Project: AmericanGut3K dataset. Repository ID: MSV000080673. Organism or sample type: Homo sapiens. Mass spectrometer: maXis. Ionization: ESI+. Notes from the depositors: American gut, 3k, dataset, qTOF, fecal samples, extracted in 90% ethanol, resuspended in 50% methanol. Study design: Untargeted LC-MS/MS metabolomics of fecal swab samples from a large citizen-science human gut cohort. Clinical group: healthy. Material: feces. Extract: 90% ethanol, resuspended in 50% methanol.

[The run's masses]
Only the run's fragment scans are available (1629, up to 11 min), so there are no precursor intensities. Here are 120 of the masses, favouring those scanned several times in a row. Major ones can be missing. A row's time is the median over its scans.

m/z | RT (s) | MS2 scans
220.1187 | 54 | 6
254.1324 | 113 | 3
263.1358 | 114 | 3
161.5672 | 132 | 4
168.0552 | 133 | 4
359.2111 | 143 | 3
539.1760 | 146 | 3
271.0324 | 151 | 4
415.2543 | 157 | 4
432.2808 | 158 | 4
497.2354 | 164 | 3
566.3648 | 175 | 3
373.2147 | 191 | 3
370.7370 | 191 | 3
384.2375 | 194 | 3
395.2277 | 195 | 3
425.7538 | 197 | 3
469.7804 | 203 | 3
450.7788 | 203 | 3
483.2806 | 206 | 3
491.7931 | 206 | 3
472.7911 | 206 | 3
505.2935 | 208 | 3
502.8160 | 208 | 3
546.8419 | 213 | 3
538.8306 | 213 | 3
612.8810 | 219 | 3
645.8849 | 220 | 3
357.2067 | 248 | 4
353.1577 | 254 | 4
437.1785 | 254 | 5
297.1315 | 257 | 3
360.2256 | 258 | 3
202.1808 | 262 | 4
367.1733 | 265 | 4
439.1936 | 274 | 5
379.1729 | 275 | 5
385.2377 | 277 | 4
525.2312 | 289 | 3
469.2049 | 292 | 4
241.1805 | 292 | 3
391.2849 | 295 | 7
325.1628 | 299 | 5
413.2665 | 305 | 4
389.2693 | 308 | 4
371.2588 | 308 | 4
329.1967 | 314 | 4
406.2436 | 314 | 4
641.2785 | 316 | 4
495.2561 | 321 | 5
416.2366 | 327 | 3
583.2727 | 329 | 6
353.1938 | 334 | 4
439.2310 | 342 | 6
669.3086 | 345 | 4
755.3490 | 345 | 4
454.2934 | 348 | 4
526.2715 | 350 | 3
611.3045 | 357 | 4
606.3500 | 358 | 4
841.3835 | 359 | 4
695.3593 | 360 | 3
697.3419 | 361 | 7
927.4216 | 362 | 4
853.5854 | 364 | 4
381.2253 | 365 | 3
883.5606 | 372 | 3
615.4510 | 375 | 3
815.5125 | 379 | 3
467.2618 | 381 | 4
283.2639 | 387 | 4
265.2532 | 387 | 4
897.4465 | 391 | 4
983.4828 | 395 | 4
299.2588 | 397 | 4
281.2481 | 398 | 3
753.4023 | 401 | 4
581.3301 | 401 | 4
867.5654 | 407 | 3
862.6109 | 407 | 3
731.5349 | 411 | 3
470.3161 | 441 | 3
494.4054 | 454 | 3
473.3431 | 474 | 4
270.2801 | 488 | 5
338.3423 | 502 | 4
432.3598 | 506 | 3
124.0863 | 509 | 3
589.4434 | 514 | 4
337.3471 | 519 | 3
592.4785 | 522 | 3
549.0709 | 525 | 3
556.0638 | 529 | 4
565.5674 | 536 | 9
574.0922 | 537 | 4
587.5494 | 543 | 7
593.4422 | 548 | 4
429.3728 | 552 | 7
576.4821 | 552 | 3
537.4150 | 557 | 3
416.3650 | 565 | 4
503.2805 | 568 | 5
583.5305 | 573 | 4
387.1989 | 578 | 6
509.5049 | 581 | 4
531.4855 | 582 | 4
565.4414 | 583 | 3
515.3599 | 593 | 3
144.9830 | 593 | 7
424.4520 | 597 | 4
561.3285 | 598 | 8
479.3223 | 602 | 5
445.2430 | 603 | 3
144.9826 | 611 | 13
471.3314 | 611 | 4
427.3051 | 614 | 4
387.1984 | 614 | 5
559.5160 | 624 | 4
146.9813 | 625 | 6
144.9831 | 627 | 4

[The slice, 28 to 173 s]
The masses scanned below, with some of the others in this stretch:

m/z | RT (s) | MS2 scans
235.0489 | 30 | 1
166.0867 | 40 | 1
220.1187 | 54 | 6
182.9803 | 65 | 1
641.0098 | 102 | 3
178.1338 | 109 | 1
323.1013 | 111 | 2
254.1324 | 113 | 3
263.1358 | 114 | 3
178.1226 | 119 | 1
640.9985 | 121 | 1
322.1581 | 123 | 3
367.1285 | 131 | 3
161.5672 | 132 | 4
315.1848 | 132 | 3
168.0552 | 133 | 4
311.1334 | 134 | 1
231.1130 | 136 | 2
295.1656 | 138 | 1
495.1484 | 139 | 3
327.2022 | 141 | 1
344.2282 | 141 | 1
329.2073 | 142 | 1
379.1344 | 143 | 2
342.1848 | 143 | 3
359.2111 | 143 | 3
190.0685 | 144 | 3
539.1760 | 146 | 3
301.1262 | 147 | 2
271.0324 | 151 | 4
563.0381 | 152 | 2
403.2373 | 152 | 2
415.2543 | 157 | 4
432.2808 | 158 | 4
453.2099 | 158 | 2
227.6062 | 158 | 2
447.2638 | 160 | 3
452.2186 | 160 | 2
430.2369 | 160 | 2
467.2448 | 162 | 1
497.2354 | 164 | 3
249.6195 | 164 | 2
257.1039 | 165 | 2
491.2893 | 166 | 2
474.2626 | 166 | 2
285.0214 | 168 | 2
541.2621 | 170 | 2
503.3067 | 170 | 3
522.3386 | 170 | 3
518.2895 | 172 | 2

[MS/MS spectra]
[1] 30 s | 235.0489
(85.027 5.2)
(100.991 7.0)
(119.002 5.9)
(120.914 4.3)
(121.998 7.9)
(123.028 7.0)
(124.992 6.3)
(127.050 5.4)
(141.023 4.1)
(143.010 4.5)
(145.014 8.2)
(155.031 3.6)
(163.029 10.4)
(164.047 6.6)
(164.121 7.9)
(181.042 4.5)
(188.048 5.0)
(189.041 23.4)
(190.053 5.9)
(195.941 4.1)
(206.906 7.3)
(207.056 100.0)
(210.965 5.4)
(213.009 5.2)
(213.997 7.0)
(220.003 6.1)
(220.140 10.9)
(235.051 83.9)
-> Reads as metal adduct ion. This scan alone may not settle the call. (p = 0.88)

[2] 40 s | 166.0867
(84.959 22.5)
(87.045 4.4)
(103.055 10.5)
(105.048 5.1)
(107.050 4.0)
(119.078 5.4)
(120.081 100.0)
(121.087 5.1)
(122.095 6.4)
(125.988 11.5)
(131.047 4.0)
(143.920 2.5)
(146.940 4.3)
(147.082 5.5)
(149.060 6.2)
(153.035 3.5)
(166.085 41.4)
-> Likely Phenylalanine, NC(Cc1ccccc1)C(=O)O (C9H11NO2, [M+H]+). This scan alone may not settle the call. (p = 0.79).
Peak formulas, by exact mass: 87.045 C4H7O2+ (C5H5N lost); 103.055 C8H7+ (CH5NO2 lost); 120.081 C8H10N+ phenylalanine immonium; 122.095 C8H12N+ (CO2 lost); 149.060 C9H9O2+ (NH3 lost); 166.085 C9H12NO2+ precursor
Possible structures for C9H11NO2 [M+H]+ (probability): Phenylalanine, NC(Cc1ccccc1)C(=O)O: 0.79; none of these: 0.21

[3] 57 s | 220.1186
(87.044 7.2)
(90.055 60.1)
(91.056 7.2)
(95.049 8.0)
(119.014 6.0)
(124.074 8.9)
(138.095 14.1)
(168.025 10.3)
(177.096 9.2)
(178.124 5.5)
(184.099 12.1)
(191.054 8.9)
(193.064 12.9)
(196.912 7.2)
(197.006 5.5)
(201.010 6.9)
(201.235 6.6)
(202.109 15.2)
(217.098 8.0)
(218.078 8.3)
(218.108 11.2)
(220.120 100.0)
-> By mass alone: 90.055 C3H8NO2+, 87.044 C4H7O2+. Ranked ion formulas (unconfirmed): C9H18NO5+ 0.17.

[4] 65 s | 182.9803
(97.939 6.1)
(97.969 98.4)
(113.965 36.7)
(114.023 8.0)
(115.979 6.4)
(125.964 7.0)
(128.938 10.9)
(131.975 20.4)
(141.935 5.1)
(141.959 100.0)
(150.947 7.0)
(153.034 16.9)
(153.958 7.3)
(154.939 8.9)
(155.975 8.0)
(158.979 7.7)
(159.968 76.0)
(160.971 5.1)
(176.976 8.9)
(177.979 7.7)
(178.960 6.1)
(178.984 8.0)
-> Reads as inorganic or metal-containing ion. (p = 0.80)

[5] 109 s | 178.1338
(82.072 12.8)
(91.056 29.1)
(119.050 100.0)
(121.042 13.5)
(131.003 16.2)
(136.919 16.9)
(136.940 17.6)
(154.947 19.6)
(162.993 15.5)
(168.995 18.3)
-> Ion formula probably C10H16N3+. This scan alone may not settle the call.

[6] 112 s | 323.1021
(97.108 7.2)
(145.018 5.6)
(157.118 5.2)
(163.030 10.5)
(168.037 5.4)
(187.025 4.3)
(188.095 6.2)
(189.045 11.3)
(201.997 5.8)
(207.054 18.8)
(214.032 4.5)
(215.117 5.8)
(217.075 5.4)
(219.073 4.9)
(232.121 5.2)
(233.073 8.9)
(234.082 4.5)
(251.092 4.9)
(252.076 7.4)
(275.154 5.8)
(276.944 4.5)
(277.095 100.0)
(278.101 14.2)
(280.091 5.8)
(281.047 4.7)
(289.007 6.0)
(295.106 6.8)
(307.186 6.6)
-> Ion formula probably C18H15N2O4+. (p = 0.65).
Peak formulas, by exact mass: 207.054 C13H7N2O+; 217.075 C15H9N2+; 277.095 C17H13N2O2+ (CH2O2 lost); 295.106 C17H15N2O3+ (CO lost)

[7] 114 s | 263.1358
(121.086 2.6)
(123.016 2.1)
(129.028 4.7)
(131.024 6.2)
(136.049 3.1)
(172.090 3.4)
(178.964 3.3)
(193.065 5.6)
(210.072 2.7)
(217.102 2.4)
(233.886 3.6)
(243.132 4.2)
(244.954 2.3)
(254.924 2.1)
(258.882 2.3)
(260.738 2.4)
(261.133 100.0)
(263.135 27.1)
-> Ion formula probably C12H20N2NaO3+. This ion alone may not settle the call.

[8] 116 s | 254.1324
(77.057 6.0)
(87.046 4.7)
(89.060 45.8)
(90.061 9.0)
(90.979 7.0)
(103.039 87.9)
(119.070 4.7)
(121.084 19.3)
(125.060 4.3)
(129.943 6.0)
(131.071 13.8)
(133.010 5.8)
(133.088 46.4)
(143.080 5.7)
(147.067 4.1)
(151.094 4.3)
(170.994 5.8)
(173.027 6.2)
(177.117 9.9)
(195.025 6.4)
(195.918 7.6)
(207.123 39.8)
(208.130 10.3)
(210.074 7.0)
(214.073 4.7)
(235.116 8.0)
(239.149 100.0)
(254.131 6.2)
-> Reads as magnesium adduct ion (MgC8H21N3O3Na+). (p = 0.52)

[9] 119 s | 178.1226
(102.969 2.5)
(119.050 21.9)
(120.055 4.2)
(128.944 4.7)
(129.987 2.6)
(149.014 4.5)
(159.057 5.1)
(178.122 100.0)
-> The ion is C11H16NO+. This scan alone may not settle the call.

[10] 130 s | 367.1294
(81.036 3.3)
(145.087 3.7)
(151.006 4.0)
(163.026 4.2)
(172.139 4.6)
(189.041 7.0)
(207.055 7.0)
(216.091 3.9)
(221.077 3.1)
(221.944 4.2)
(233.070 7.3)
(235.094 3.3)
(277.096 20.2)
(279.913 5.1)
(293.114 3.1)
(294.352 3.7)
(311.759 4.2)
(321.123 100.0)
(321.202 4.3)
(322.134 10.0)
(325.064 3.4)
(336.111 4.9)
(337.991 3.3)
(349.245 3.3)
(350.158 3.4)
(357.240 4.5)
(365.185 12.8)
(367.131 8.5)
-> Ion formula probably C20H19N2O5+. (p = 0.61).
Peak formulas, by exact mass: 207.055 C13H7N2O+; 233.070 C15H9N2O+; 277.096 C17H13N2O2+ (C3H6O3 lost); 321.123 C19H17N2O3+ (CH2O2 lost); 367.131 C20H19N2O5+ precursor

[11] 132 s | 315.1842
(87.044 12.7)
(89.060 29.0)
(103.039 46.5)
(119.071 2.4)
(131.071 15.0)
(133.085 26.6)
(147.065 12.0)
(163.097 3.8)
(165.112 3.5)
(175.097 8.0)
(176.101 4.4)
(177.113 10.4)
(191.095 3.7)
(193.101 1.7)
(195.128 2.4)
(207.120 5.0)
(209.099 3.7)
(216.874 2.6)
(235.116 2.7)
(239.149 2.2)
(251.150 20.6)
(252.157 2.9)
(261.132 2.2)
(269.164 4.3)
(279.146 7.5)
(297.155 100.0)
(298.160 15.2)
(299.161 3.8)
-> Reads as magnesium adduct ion (MgC15H31O3S+). (p = 0.50)

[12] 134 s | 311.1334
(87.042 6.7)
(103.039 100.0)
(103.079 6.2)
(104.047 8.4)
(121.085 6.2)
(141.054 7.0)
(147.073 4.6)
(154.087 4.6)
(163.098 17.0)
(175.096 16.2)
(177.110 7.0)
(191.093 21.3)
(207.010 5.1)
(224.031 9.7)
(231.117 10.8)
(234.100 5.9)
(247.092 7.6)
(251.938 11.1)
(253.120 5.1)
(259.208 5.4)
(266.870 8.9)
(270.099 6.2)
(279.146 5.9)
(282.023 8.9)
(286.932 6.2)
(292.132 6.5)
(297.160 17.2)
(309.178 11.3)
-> Likely formula C12H22O9 ([M+H]+, ion C12H23O9+). (p = 0.76).
Peak formulas, by exact mass: 103.039 C4H7O3+; 121.085 C5H13O3+; 141.054 C7H9O3+; 175.096 C8H15O4+

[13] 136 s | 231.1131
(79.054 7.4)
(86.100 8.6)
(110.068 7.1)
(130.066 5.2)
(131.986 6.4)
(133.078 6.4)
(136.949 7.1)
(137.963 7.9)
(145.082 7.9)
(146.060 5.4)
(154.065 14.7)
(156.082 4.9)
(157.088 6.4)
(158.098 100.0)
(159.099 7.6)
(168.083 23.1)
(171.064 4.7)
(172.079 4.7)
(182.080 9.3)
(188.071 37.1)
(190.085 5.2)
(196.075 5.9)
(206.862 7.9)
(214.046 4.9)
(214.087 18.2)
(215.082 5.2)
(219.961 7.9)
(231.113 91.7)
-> Likely formula C13H14N2O2 ([M+H]+, ion C13H15N2O2+).

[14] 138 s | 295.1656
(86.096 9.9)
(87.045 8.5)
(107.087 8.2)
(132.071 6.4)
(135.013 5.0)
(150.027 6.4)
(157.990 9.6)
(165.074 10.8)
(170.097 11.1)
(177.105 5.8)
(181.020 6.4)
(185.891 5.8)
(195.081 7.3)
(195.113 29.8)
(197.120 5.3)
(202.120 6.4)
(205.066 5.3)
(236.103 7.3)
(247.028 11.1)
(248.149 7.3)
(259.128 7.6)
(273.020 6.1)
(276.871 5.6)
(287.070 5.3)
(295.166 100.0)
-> Ion formula probably C15H23N2O4+. This scan alone may not settle the call.

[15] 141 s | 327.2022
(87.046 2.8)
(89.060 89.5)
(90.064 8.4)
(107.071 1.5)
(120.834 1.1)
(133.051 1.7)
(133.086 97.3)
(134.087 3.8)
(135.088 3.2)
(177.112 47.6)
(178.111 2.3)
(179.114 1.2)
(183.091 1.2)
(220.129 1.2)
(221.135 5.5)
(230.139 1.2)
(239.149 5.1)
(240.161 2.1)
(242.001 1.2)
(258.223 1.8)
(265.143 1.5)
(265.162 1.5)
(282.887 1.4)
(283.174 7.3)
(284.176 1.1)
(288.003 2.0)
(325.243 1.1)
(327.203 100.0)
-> Best structure, with high confidence: heptaethylene glycol, OCCOCCOCCOCCOCCOCCOCCO (C14H30O8, [M+H]+). (p = 0.96). Class: Organooxygen compounds.
Peak formulas, by exact mass: 89.060 C4H9O2+ (piece *CCOCCO); 177.112 C8H17O4+ (piece *CCOCCOCCOCCO); 239.149 C10H23O6+ (piece *OCCOCCOCCOCCOCCO); 283.174 C12H27O7+ (C2H4O lost); 327.203 C14H31O8+ precursor
Possible structures for C14H30O8 [M+H]+ (probability): heptaethylene glycol, OCCOCCOCCOCCOCCOCCOCCO: 0.96; none of these: 0.04

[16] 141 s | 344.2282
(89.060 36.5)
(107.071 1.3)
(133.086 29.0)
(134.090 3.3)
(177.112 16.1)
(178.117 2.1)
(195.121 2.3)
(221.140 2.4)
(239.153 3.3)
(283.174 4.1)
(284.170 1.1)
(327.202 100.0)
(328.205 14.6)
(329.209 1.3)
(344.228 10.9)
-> Appears at about the same time as scan 15, and together they fit one molecule, C14H30O8, as [M+H]+ there and [M+NH4]+ here. Best structure, with high confidence: heptaethylene glycol, OCCOCCOCCOCCOCCOCCOCCO (C14H30O8, [M+NH4]+). (p = 0.97). Class: Organooxygen compounds.
Peak formulas, by exact mass: 89.060 C4H9O2+ (piece *CCOCCO); 177.112 C8H17O4+ (piece *CCOCCOCCOCCO); 283.174 C12H27O7+ (piece *OCCOCCOCCOCCOCCOCCO); 327.202 C14H31O8+ (NH3 lost); 344.228 C14H34NO8+ precursor
Possible structures for C14H30O8 [M+NH4]+ (probability): heptaethylene glycol, OCCOCCOCCOCCOCCOCCOCCO: 0.97; none of these: 0.03

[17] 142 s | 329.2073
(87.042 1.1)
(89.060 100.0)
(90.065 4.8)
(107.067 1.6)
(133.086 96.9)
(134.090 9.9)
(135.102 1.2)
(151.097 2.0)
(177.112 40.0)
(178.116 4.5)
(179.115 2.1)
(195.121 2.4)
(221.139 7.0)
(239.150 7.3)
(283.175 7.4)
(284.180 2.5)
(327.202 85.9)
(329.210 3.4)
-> By mass alone: 89.060 C4H9O2+. Often a marker: 89.060 (polyethylene glycol unit); isomers are possible.

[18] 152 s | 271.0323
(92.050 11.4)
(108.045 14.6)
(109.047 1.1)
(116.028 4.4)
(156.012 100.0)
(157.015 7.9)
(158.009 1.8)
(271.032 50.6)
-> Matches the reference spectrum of sulfamethizole. Formula C9H10N4O2S2, ion [M+H]+, structure Cc1nnc(NS(=O)(=O)c2ccc(N)cc2)s1. Class: Benzenoids > Benzene and substituted derivatives.
Peak formulas, by exact mass: 92.050 C6H6N+ (piece *c1ccc(N)cc1); 108.045 C6H6NO+; 116.028 C3H6N3S+; 156.012 C6H6NO2S+ (piece *S(=O)(=O)c1ccc(N)cc1); 158.009 C6H8NS2+; 271.032 C9H11N4O2S2+ precursor

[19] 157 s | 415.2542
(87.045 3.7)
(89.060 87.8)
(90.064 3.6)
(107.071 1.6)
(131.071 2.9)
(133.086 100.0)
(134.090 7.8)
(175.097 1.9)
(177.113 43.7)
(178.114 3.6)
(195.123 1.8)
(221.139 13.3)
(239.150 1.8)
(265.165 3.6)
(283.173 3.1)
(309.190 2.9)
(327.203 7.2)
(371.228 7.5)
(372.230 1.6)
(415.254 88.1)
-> C18H38O10, seen as [M+H]+. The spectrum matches Nonaethylene glycol, O(CCOCCOCCOCCO)CCOCCOCCOCCOCCO (MSI level 2).
Peak formulas, by exact mass: 87.045 C4H7O2+; 89.060 C4H9O2+ (piece *CCOCCO); 107.071 C4H11O3+ (piece *OCCOCCO); 175.097 C8H15O4+; 195.123 C8H19O5+ (piece *OCCOCCOCCOCCO); 265.165 C12H25O6+ (piece *CCOCCOCCOCCOCCOCCO); 283.173 C12H27O7+ (piece *OCCOCCOCCOCCOCCOCCO); 309.190 C14H29O7+ (piece *CCOCCOCCOCCOCCOCCOCCO); 327.203 C14H31O8+ (piece *OCCOCCOCCOCCOCCOCCOCCO); 371.228 C16H35O9+ (C2H4O lost); 415.254 C18H39O10+ precursor

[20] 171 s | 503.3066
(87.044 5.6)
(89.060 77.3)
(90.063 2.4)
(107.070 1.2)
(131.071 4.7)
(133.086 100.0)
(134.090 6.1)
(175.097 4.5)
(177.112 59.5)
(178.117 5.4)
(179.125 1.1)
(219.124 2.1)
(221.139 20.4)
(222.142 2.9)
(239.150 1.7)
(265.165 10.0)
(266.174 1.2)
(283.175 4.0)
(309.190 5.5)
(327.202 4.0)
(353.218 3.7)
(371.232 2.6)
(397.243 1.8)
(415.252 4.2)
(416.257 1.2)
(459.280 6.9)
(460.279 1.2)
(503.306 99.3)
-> undecaethylene glycol, C22H46O12, [M+H]+, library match (level 2). SMILES OCCOCCOCCOCCOCCOCCOCCOCCOCCOCCOCCO. Class: Organic oxygen compounds / Organooxygen compounds.
Peak formulas, by exact mass: 87.044 C4H7O2+; 89.060 C4H9O2+ (piece *CCOCCO); 107.070 C4H11O3+ (piece *OCCOCCO); 131.071 C6H11O3+; 175.097 C8H15O4+; 177.112 C8H17O4+ (piece *CCOCCOCCOCCO); 221.139 C10H21O5+ (piece *CCOCCOCCOCCOCCO); 239.150 C10H23O6+ (piece *OCCOCCOCCOCCOCCO); 265.165 C12H25O6+ (piece *CCOCCOCCOCCOCCOCCO); 283.175 C12H27O7+ (piece *OCCOCCOCCOCCOCCOCCO); 327.202 C14H31O8+ (piece *OCCOCCOCCOCCOCCOCCOCCO); 503.306 C22H47O12+ precursor

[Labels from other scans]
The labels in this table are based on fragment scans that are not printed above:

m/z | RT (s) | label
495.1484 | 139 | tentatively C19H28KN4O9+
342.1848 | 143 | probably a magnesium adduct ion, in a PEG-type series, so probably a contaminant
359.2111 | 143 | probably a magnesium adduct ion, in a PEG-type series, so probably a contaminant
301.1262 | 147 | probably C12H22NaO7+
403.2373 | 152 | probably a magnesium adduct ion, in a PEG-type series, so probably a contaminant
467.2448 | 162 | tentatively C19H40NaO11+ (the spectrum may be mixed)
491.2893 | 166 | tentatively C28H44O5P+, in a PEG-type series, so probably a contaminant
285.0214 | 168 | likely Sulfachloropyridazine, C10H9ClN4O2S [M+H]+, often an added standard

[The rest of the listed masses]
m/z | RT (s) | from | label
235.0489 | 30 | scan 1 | probably a metal adduct ion
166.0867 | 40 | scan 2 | likely Phenylalanine, C9H11NO2 [M+H]+
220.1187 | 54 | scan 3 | unassigned
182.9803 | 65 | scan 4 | probably an inorganic or metal-containing ion
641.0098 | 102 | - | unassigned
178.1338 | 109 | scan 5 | tentatively C10H16N3+
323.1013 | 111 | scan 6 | tentatively C18H15N2O4+
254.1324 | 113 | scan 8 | probably a magnesium adduct ion
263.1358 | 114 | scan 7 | tentatively C12H20N2NaO3+
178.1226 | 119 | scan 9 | probably C11H16NO+
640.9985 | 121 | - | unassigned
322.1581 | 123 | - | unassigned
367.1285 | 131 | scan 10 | tentatively C20H19N2O5+
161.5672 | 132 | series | likely a PEG-type polymer or detergent, one of a series 44.026 Da apart in neutral mass
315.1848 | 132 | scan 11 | probably a magnesium adduct ion, in a PEG-type series, so probably a contaminant
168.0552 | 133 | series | likely a PEG-type polymer or detergent, one of a series 44.026 Da apart in neutral mass
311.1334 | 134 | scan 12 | probably C12H22O9 [M+H]+
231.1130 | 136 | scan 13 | probably C13H14N2O2 [M+H]+
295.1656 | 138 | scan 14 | tentatively C15H23N2O4+
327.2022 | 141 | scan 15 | heptaethylene glycol, C14H30O8 [M+H]+, usually a lab contaminant
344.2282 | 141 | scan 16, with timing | probably [M+NH4]+ of the molecule that gives 327.2022 (heptaethylene glycol), usually a lab contaminant
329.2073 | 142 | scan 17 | unassigned
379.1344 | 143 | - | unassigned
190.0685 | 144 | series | likely a PEG-type polymer or detergent, one of a series 44.026 Da apart in neutral mass
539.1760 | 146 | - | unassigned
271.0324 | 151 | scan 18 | putatively sulfamethizole, C9H10N4O2S2 [M+H]+, often an added standard
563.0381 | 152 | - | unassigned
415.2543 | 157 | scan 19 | putatively Nonaethylene glycol, C18H38O10 [M+H]+, usually a lab contaminant
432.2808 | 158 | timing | probably [M+NH4]+ of the molecule that gives 415.2543 (putatively Nonaethylene glycol), usually a lab contaminant
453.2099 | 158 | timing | probably [M+K]+ of the molecule that gives 415.2543 (putatively Nonaethylene glycol), usually a lab contaminant
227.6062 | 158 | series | likely a PEG-type polymer or detergent, one of a series 44.026 Da apart in neutral mass
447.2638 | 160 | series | likely a PEG-type polymer or detergent, one of a series 44.026 Da apart in neutral mass
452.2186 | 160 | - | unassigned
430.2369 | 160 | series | likely a PEG-type polymer or detergent, one of a series 44.026 Da apart in neutral mass
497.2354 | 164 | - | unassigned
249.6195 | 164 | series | likely a PEG-type polymer or detergent, one of a series 44.026 Da apart in neutral mass
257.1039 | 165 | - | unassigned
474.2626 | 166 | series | likely a PEG-type polymer or detergent, one of a series 44.026 Da apart in neutral mass
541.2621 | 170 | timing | probably [M+K]+ of the molecule that gives 503.3067 (putatively undecaethylene glycol), usually a lab contaminant
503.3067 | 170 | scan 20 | putatively undecaethylene glycol, C22H46O12 [M+H]+, usually a lab contaminant
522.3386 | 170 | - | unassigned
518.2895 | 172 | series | likely a PEG-type polymer or detergent, one of a series 44.026 Da apart in neutral mass

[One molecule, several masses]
- At 141 s, 2 masses probably come from one molecule, heptaethylene glycol (C14H30O8), usually a lab contaminant: 327.2022 [M+H]+ and 344.2282 [M+NH4]+.
- At 157 s, 3 masses probably come from one molecule, putatively Nonaethylene glycol (C18H38O10), usually a lab contaminant: 415.2543 [M+H]+, 432.2808 [M+NH4]+ and 453.2099 [M+K]+.
- At 170 s, 2 masses probably come from one molecule, putatively undecaethylene glycol (C22H46O12), usually a lab contaminant: 503.3067 [M+H]+ and 541.2621 [M+K]+.